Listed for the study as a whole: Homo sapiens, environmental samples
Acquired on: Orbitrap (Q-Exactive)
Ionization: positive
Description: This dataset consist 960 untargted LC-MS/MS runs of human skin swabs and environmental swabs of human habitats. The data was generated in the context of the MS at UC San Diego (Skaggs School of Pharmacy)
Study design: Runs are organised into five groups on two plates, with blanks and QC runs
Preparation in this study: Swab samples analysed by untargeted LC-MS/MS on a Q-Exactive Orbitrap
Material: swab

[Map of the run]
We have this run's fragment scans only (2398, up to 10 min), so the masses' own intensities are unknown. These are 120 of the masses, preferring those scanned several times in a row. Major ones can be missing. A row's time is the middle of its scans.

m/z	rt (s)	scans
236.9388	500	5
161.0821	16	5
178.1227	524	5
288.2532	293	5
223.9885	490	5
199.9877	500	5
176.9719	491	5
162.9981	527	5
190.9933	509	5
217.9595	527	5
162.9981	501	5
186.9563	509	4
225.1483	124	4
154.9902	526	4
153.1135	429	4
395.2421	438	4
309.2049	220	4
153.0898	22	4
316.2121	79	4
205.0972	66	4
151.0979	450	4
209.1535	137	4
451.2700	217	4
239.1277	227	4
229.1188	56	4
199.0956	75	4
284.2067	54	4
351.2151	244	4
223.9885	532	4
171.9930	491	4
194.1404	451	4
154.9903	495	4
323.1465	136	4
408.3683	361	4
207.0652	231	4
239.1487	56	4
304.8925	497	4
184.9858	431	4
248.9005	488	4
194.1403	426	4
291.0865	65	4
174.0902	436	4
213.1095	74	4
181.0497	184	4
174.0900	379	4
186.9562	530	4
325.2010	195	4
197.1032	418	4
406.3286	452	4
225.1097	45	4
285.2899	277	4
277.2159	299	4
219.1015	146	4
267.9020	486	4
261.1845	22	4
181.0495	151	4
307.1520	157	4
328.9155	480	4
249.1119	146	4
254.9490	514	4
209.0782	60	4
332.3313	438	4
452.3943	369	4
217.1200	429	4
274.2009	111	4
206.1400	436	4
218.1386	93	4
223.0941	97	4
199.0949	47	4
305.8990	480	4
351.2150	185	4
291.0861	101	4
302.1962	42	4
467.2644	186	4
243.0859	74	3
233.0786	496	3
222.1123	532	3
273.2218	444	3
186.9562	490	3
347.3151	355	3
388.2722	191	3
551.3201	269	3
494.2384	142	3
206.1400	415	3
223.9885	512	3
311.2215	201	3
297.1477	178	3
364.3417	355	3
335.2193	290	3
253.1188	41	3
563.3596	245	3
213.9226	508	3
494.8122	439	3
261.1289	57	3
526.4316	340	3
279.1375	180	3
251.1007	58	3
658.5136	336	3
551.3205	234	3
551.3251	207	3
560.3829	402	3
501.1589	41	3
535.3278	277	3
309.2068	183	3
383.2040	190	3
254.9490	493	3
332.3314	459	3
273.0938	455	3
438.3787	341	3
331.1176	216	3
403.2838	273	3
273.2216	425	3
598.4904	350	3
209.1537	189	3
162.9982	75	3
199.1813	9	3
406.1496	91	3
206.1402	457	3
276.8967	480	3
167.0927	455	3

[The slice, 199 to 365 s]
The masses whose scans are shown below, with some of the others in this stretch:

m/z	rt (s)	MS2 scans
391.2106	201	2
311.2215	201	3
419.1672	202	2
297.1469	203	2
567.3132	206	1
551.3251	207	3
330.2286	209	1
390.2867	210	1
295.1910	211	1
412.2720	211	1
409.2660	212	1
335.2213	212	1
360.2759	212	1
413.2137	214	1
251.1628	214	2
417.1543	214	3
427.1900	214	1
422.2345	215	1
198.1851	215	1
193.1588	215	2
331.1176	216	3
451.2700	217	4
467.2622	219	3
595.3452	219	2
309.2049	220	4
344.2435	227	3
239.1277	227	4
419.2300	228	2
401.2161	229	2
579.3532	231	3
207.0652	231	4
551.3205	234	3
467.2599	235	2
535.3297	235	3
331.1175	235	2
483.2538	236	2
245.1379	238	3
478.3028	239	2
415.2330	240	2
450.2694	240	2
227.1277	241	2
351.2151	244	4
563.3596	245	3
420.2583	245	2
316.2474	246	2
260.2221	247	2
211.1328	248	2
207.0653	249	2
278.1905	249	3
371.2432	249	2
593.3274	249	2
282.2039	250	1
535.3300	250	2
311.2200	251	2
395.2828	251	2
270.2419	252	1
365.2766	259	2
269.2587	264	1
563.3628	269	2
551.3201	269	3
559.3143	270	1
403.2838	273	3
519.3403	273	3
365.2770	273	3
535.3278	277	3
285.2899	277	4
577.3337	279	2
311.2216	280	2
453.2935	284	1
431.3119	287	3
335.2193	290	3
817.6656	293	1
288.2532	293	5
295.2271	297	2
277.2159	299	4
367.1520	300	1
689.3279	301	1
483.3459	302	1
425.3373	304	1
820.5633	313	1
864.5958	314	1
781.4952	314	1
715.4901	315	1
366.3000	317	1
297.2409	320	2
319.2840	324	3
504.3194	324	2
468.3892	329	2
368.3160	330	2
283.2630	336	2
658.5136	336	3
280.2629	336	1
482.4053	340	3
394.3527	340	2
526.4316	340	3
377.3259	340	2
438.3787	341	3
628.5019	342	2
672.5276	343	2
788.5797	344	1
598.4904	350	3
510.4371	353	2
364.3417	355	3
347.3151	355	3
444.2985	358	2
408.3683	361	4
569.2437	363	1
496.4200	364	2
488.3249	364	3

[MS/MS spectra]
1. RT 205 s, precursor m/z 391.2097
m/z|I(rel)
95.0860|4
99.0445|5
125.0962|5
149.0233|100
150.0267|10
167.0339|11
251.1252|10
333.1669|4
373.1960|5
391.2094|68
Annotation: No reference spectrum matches. No confident formula. Fragments with one fitting formula: 125.0962 C8H13O+.

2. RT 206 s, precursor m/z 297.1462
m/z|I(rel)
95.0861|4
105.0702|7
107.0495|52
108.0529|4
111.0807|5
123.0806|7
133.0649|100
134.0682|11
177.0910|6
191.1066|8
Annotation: Best ion formula, uncertain: C17H22NaO3+. This ion alone may not settle the call. Confidence 0.64.
Annotated peaks:
105.0702 C8H9+
107.0495 C7H7O+
111.0807 C7H11O+
123.0806 C8H11O+
133.0649 C9H9O+
177.0910 C11H13O2+
191.1066 C12H15O2+

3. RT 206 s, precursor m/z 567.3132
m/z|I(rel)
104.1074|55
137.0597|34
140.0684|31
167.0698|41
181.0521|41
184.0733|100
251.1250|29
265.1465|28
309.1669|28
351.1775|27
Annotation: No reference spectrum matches. No confident formula. Fragments with one fitting formula: 104.1074 C5H14NO+. Possible markers: 104.1074 (choline).

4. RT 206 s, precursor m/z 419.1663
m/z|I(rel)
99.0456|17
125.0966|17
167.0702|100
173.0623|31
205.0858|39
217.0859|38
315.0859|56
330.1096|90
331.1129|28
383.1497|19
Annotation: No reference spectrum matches. No confident formula. Fragments with one fitting formula: 125.0966 C8H13O+.

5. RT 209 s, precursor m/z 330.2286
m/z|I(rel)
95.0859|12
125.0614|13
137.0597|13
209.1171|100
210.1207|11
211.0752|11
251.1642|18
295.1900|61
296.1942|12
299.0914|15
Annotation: Ion C17H32NO5+, likely [M+NH4]+ of C17H28O5; structure open. Some main peaks are unassigned, so the spectrum may be mixed.

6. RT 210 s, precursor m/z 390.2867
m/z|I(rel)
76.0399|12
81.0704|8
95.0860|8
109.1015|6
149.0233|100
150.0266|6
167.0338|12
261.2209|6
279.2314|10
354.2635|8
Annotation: Ion C20H40NO6+, likely [M+H]+ of C20H39NO6; structure open. This scan alone may not settle the call. Confidence 0.71.
Annotated peaks:
76.0399 C2H6NO2+
81.0704 C6H9+
95.0860 C7H11+
109.1015 C8H13+
149.0233 C8H5O3+
167.0338 C8H7O4+
261.2209 C18H29O+
279.2314 C18H31O2+
354.2635 C20H36NO4+ loss of 2 H2O

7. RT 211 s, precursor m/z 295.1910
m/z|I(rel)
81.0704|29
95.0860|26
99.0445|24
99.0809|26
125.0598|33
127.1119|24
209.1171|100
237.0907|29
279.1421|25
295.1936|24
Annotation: Elutes with scan 5, and the two masses fit one molecule, C17H28O5, as [M+NH4]+ there and [M+H-H2O]+ here. That would make the ion C17H27O4+.
Annotated peaks:
81.0704 C6H9+
95.0860 C7H11+
99.0445 C5H7O2+
99.0809 C6H11O+
125.0598 C7H9O2+
127.1119 C8H15O+
209.1171 C12H17O3+ loss of C5H10O
295.1936 C17H27O4+ (precursor)

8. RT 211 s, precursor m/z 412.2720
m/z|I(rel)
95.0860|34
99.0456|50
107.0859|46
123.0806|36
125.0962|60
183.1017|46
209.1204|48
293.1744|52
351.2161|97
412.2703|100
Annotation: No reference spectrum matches. No confident formula. Fragments with one fitting formula: 125.0962 C8H13O+, 123.0806 C8H11O+, 107.0859 C8H11+, 95.0860 C7H11+.

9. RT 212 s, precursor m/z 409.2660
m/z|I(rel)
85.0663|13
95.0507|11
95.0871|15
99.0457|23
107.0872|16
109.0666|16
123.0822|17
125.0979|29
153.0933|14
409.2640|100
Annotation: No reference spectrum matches. No confident formula.

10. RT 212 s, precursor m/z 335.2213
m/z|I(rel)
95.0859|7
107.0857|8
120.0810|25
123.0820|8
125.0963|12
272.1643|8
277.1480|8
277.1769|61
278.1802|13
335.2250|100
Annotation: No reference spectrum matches. No confident formula. Fragments with one fitting formula: 125.0963 C8H13O+, 120.0810 C8H10N+, 107.0857 C8H11+, 95.0859 C7H11+. Possible markers: 120.0810 (phenylalanine immonium).

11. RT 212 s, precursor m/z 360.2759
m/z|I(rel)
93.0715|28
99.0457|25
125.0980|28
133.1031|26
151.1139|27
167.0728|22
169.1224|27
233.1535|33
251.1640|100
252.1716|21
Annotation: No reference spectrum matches. No confident formula.

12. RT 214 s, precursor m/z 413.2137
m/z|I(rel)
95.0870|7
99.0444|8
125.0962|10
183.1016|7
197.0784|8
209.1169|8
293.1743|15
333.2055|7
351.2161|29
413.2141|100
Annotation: Best ion formula, uncertain: C19H34NaO8+. This ion alone may not settle the call. Confidence 0.51.
Annotated peaks:
99.0444 C5H7O2+
125.0962 C8H13O+
183.1016 C10H15O3+
197.0784 C8H14NaO4+
209.1169 C12H17O3+
293.1743 C17H25O4+
333.2055 C18H30NaO4+ loss of CH4O4
351.2161 C18H32NaO5+ loss of CH2O3
413.2141 C19H34NaO8+ (precursor)

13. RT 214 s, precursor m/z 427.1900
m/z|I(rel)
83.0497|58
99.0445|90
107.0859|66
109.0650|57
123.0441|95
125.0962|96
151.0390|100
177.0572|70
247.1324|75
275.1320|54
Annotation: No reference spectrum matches. No confident formula. Fragments with one fitting formula: 125.0962 C8H13O+, 123.0441 C7H7O2+, 109.0650 C7H9O+, 107.0859 C8H11+, 99.0445 C5H7O2+, 83.0497 C5H7O+.

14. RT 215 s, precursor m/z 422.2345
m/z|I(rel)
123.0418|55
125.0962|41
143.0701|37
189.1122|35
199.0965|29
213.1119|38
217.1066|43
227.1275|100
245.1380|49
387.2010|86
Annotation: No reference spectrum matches. No confident formula. Fragments with one fitting formula: 125.0962 C8H13O+.

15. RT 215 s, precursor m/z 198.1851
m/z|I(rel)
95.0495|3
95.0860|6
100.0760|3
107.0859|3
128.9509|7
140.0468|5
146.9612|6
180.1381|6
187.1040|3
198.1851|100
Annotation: Ion C12H24NO+, likely [M+H]+ of C12H23NO; structure open.

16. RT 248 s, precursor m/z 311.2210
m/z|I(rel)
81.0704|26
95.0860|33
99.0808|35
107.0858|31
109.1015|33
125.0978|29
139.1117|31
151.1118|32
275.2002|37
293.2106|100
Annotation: Ion formula C18H31O4+; adduct and structure open. Confidence 1.00.
Annotated peaks:
81.0704 C6H9+
95.0860 C7H11+
99.0808 C6H11O+
107.0858 C8H11+
109.1015 C8H13+
139.1117 C9H15O+
151.1118 C10H15O+
275.2002 C18H27O2+ loss of 2 H2O
293.2106 C18H29O3+ loss of H2O

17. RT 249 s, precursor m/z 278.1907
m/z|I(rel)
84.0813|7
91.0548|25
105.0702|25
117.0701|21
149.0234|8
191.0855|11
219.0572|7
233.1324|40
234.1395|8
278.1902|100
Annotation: C20H23N, [M+H]+: Amitriptyline or an isomer (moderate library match). CN(C)CCC=C1c2ccccc2CCc2ccccc21. Belongs to Benzenoids / Dibenzocycloheptenes.
Annotated peaks:
84.0813 C5H10N+
91.0548 C7H7+
105.0702 C8H9+
117.0701 C9H9+
191.0855 C15H11+ loss of C5H13N
233.1324 C18H17+ loss of C2H7N
278.1902 C20H24N+ (precursor)

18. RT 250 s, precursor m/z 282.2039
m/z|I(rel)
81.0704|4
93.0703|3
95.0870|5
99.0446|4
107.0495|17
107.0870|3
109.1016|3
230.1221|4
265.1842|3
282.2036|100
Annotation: Tentatively N,N-bis(2-hydroxyethyl)decanamide, CCCCCCCCCC(=O)N(CCO)CCO (C14H29NO3, [M+Na]+). Confidence 0.67. Class: Fatty Acyls. This ion alone may not settle the call.
Annotated peaks:
81.0704 C6H9+
93.0703 C7H9+
99.0446 C5H7O2+
107.0495 C7H7O+
109.1016 C8H13+
282.2036 C14H29NNaO3+ (precursor)

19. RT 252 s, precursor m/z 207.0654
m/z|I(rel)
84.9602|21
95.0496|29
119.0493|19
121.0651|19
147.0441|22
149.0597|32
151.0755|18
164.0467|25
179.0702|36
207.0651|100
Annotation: Ion formula C11H11O4+; adduct and structure open. Confidence 1.00.
Annotated peaks:
95.0496 C6H7O+
119.0493 C8H7O+ loss of C3H4O3
121.0651 C8H9O+ loss of C3H2O3
147.0441 C9H7O2+ loss of C2H4O2
149.0597 C9H9O2+ loss of C2H2O2
151.0755 C9H11O2+ loss of C2O2
164.0467 C9H8O3+•
179.0702 C10H11O3+ loss of CO
207.0651 C11H11O4+ (precursor)
Candidates, with the chance of each:
7% 4-(hydroxymethyl)-5,7-dimethoxy-3H-2-benzofuran-1-one, COc1cc(OC)c2c(c1CO)COC2=O as [M+H-H2O]+
4% 5,7-dimethoxy-1-benzofuran-2-carbaldehyde, COc1cc(OC)c2oc(C=O)cc2c1 as [M+H]+
89% other

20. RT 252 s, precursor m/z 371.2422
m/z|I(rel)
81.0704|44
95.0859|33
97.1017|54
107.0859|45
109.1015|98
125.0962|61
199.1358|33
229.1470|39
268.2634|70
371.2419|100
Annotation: Best ion formula, uncertain: C20H35O6+. This scan alone may not settle the call. Confidence 0.82.
Annotated peaks:
81.0704 C6H9+
95.0859 C7H11+
97.1017 C7H13+
107.0859 C8H11+
109.1015 C8H13+
125.0962 C8H13O+
371.2419 C20H35O6+ (precursor)

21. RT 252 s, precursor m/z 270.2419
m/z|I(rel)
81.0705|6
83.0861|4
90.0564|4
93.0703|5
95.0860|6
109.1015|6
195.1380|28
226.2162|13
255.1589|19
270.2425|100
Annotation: Best ion formula, uncertain: C16H32NO2+.

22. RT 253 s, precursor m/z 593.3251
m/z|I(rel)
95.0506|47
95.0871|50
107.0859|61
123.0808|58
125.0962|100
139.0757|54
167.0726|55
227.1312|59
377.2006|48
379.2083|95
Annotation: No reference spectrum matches. No confident formula. Fragments with one fitting formula: 125.0962 C8H13O+, 123.0808 C8H11O+, 107.0859 C8H11+.

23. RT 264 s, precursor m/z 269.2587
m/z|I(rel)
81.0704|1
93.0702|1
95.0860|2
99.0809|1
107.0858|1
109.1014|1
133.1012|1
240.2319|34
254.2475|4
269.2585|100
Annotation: Best ion formula, uncertain: C16H33N2O+. Confidence 0.87.
Annotated peaks:
95.0860 C7H11+
240.2319 C15H30NO+ loss of CH3N
269.2585 C16H33N2O+ (precursor)

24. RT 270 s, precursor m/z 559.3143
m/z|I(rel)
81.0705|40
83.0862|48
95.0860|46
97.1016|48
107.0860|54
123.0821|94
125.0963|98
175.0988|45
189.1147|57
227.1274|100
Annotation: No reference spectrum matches. No confident formula. Fragments with one fitting formula: 125.0963 C8H13O+, 107.0860 C8H11+, 97.1016 C7H13+, 95.0860 C7H11+, 83.0862 C6H11+, 81.0705 C6H9+.

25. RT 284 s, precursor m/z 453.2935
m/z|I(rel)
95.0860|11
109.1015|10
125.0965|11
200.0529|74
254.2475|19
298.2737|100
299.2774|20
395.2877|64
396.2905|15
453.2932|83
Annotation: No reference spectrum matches. No confident formula. Fragments with one fitting formula: 125.0965 C8H13O+, 109.1015 C8H13+, 95.0860 C7H11+.

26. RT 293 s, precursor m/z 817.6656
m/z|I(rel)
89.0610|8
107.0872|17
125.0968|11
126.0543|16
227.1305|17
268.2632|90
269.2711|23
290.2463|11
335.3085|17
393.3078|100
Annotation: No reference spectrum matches. No confident formula. Fragments with one fitting formula: 125.0968 C8H13O+.

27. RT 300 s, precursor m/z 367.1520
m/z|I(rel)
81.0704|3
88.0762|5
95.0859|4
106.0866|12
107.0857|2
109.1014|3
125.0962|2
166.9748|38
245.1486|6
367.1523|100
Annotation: Best ion formula, uncertain: C20H24NaO5+. This ion alone may not settle the call.

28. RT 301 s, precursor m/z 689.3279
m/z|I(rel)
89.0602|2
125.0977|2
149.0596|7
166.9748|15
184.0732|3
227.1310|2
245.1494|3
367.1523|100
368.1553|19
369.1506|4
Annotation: Best ion formula, uncertain: C40H49O10+. This ion alone may not settle the call.

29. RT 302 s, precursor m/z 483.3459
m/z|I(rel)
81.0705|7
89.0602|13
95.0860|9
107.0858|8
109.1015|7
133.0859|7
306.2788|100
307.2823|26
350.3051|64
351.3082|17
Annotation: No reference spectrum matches. No confident formula. Fragments with one fitting formula: 109.1015 C8H13+, 107.0858 C8H11+, 95.0860 C7H11+, 89.0602 C4H9O2+, 81.0705 C6H9+.

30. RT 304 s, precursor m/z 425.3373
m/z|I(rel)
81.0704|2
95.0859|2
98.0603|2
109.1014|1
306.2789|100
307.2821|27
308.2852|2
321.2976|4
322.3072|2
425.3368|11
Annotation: Likely CCCCCC=CCC=CCCCCCCCC(=O)NCCN(CCO)CC(=O)O or a close isomer (C24H44N2O4, [M+H]+). Confidence 0.75. Class: Carboxylic acids and derivatives.
Annotated peaks:
306.2789 C20H36NO+
425.3368 C24H45N2O4+ (precursor)

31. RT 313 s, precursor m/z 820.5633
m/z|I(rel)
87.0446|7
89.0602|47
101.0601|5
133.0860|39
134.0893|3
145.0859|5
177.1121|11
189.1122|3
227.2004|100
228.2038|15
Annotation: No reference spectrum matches. No confident formula. Fragments with one fitting formula: 89.0602 C4H9O2+, 87.0446 C4H7O2+. Possible markers: 89.0602 (polyethylene glycol unit).

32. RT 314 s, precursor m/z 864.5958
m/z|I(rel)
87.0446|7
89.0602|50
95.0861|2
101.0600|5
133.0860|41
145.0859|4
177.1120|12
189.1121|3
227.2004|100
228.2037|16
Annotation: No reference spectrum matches. No confident formula. Fragments with one fitting formula: 89.0602 C4H9O2+, 87.0446 C4H7O2+. Possible markers: 89.0602 (polyethylene glycol unit).

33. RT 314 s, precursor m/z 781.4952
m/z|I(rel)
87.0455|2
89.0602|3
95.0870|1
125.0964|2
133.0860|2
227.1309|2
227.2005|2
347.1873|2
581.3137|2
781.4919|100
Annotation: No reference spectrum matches. No confident formula. Fragments with one fitting formula: 125.0964 C8H13O+, 89.0602 C4H9O2+. Possible markers: 89.0602 (polyethylene glycol unit).

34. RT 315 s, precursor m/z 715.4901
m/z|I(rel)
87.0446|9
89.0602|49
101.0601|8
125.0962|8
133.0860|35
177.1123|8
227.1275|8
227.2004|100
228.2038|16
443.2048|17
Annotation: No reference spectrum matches. No confident formula. Fragments with one fitting formula: 125.0962 C8H13O+, 101.0601 C5H9O2+, 89.0602 C4H9O2+, 87.0446 C4H7O2+. Possible markers: 89.0602 (polyethylene glycol unit).

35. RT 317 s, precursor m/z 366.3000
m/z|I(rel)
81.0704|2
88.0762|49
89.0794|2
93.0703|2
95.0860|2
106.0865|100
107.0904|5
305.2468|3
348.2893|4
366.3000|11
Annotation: A weak lead: FA 18:3 amide of diethanolamine, C22H39NO3, [M+H]+. Confidence 0.65.
Annotated peaks:
88.0762 C4H10NO+
106.0865 C4H12NO2+
366.3000 C22H40NO3+ (precursor)

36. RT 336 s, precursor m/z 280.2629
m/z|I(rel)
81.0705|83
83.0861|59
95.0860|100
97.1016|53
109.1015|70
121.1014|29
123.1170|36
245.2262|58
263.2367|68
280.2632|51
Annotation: Likely the lipid FA 18:2 amide (C18H33NO, [M+H]+). Confidence 0.78.
Annotated peaks:
81.0705 C6H9+
83.0861 C6H11+
95.0860 C7H11+
97.1016 C7H13+
109.1015 C8H13+
121.1014 C9H13+
123.1170 C9H15+
245.2262 C18H29+ loss of H2O + NH3
263.2367 C18H31O+ loss of NH3
280.2632 C18H34NO+ (precursor)

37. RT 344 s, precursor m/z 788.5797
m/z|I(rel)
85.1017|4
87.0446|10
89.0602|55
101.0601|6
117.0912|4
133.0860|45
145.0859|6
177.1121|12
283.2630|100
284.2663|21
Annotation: Best ion formula, uncertain: C40H83O14+. What was isolated is the M+1 isotope of that ion. Confidence 0.52.

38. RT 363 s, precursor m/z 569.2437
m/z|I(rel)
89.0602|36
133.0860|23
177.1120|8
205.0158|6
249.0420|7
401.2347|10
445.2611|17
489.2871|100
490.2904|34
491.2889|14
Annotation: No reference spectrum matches. No confident formula. Losses from the precursor: SO3 to 489.2871. Fragments with one fitting formula: 89.0602 C4H9O2+. Possible markers: 89.0602 (polyethylene glycol unit).

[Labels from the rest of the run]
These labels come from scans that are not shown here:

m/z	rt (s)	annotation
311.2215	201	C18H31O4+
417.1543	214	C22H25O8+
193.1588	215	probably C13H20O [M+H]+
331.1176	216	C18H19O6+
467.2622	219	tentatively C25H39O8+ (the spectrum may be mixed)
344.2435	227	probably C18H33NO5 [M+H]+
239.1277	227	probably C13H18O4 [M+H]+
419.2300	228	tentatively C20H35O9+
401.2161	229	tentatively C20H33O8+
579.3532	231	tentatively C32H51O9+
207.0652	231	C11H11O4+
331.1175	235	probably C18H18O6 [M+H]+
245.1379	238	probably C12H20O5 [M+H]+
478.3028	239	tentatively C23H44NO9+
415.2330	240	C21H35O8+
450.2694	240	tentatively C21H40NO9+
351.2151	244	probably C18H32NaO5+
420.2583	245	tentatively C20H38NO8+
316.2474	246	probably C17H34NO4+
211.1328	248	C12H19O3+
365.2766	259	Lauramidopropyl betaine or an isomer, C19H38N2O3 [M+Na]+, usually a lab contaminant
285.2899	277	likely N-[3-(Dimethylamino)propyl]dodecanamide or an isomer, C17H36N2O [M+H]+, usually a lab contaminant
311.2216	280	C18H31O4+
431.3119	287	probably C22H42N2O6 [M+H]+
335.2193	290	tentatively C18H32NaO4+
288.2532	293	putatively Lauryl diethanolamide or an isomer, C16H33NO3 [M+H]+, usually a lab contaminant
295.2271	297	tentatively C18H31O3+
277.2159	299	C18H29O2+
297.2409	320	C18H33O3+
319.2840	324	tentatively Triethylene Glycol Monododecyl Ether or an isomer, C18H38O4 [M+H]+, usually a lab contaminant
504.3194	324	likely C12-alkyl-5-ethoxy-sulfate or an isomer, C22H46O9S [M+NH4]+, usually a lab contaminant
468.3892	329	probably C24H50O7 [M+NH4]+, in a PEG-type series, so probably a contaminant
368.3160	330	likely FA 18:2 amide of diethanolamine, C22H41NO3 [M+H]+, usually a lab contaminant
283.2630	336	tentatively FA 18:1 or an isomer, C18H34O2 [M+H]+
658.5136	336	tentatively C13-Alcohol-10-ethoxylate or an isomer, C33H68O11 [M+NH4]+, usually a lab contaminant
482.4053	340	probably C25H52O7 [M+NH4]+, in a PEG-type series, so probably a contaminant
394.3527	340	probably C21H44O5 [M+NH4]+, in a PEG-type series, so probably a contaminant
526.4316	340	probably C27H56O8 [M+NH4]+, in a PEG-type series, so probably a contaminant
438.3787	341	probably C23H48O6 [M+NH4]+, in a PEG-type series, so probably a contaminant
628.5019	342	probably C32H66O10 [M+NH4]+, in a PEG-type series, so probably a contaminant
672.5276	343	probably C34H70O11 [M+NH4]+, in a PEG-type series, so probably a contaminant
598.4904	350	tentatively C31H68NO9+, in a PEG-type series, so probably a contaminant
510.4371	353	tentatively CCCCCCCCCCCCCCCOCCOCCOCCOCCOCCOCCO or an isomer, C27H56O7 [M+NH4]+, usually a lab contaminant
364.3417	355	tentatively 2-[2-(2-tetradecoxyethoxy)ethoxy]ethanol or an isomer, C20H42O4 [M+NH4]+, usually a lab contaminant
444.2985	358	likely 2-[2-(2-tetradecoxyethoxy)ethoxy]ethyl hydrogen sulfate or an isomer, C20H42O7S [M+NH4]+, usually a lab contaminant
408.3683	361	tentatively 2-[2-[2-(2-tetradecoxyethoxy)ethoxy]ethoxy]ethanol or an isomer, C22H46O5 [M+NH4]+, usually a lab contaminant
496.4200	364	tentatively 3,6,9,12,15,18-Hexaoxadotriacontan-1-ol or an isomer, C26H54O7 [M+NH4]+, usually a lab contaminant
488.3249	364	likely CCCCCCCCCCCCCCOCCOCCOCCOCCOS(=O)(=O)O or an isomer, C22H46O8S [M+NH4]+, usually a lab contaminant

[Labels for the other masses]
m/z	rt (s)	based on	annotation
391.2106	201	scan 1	no label
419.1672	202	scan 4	no label
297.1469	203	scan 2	tentatively C17H22NaO3+
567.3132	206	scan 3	no label
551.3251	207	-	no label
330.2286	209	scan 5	probably C17H28O5 [M+NH4]+ (the spectrum may be mixed)
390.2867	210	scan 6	probably C20H39NO6 [M+H]+
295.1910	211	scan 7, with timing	probably [M+H-H2O]+ of the molecule that gives 330.2286 (C17H28O5)
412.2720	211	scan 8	no label
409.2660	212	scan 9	no label
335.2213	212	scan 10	no label
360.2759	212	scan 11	no label
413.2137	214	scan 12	tentatively C19H34NaO8+
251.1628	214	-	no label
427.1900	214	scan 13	no label
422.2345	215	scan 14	no label
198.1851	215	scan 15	probably C12H23NO [M+H]+
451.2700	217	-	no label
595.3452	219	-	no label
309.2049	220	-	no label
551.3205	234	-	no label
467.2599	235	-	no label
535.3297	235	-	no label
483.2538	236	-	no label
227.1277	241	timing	probably [M+H-H2O]+ of the molecule that gives 245.1379 (C12H20O5)
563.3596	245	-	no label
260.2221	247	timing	probably [M+H]+ of the molecule that gives 282.2039 (tentatively N,N-bis(2-hydroxyethyl)decanamide), usually a lab contaminant
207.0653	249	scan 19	C11H11O4+
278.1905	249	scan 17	tentatively Amitriptyline or an isomer, C20H23N [M+H]+
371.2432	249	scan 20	tentatively C20H35O6+
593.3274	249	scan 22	no label
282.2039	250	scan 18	tentatively N,N-bis(2-hydroxyethyl)decanamide, C14H29NO3 [M+Na]+, usually a lab contaminant
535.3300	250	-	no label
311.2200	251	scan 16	C18H31O4+
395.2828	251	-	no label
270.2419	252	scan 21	tentatively C16H32NO2+
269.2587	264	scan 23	tentatively C16H33N2O+
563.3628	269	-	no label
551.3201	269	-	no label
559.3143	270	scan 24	no label
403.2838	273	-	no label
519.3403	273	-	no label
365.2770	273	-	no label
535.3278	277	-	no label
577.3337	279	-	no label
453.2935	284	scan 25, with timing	probably [M+Na]+ of the molecule that gives 431.3119 (C22H42N2O6)
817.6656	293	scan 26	no label
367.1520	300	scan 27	tentatively C20H24NaO5+
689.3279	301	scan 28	tentatively C40H49O10+
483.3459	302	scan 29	no label
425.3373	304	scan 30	likely CCCCCC=CCC=CCCCCCCCC(=O)NCCN(CCO)CC(=O)O or an isomer, C24H44N2O4 [M+H]+
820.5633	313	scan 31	no label
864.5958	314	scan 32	no label
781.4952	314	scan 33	no label
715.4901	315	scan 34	no label
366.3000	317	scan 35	tentatively FA 18:3 amide of diethanolamine, C22H39NO3 [M+H]+
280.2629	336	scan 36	likely FA 18:2 amide, C18H33NO [M+H]+
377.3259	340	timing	probably [M+H]+ of the molecule that gives 394.3527 (C21H44O5), in a PEG-type series, so probably a contaminant
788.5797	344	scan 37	perhaps an isotope peak of C40H83O14+
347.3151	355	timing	probably [M+H]+ of the molecule that gives 364.3417 (tentatively 2-[2-(2-tetradecoxyethoxy)ethoxy]ethanol or an isomer), usually a lab contaminant
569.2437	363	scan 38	no label

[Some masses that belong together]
- At 209 s, 2 masses probably come from one molecule, C17H28O5: 330.2286 [M+NH4]+ and 295.1910 [M+H-H2O]+.
- At 238 s, 2 masses probably come from one molecule, C12H20O5: 245.1379 [M+H]+ and 227.1277 [M+H-H2O]+.
- At 250 s, 2 masses probably come from one molecule, tentatively N,N-bis(2-hydroxyethyl)decanamide (C14H29NO3), usually a lab contaminant: 282.2039 [M+Na]+ and 260.2221 [M+H]+.
- At 287 s, 2 masses probably come from one molecule, C22H42N2O6: 431.3119 [M+H]+ and 453.2935 [M+Na]+.
- At 340 s, 2 masses probably come from one molecule, C21H44O5, in a PEG-type series, so probably a contaminant: 394.3527 [M+NH4]+ and 377.3259 [M+H]+.
- At 355 s, 2 masses probably come from one molecule, tentatively 2-[2-(2-tetradecoxyethoxy)ethoxy]ethanol or an isomer (C20H42O4), usually a lab contaminant: 364.3417 [M+NH4]+ and 347.3151 [M+H]+.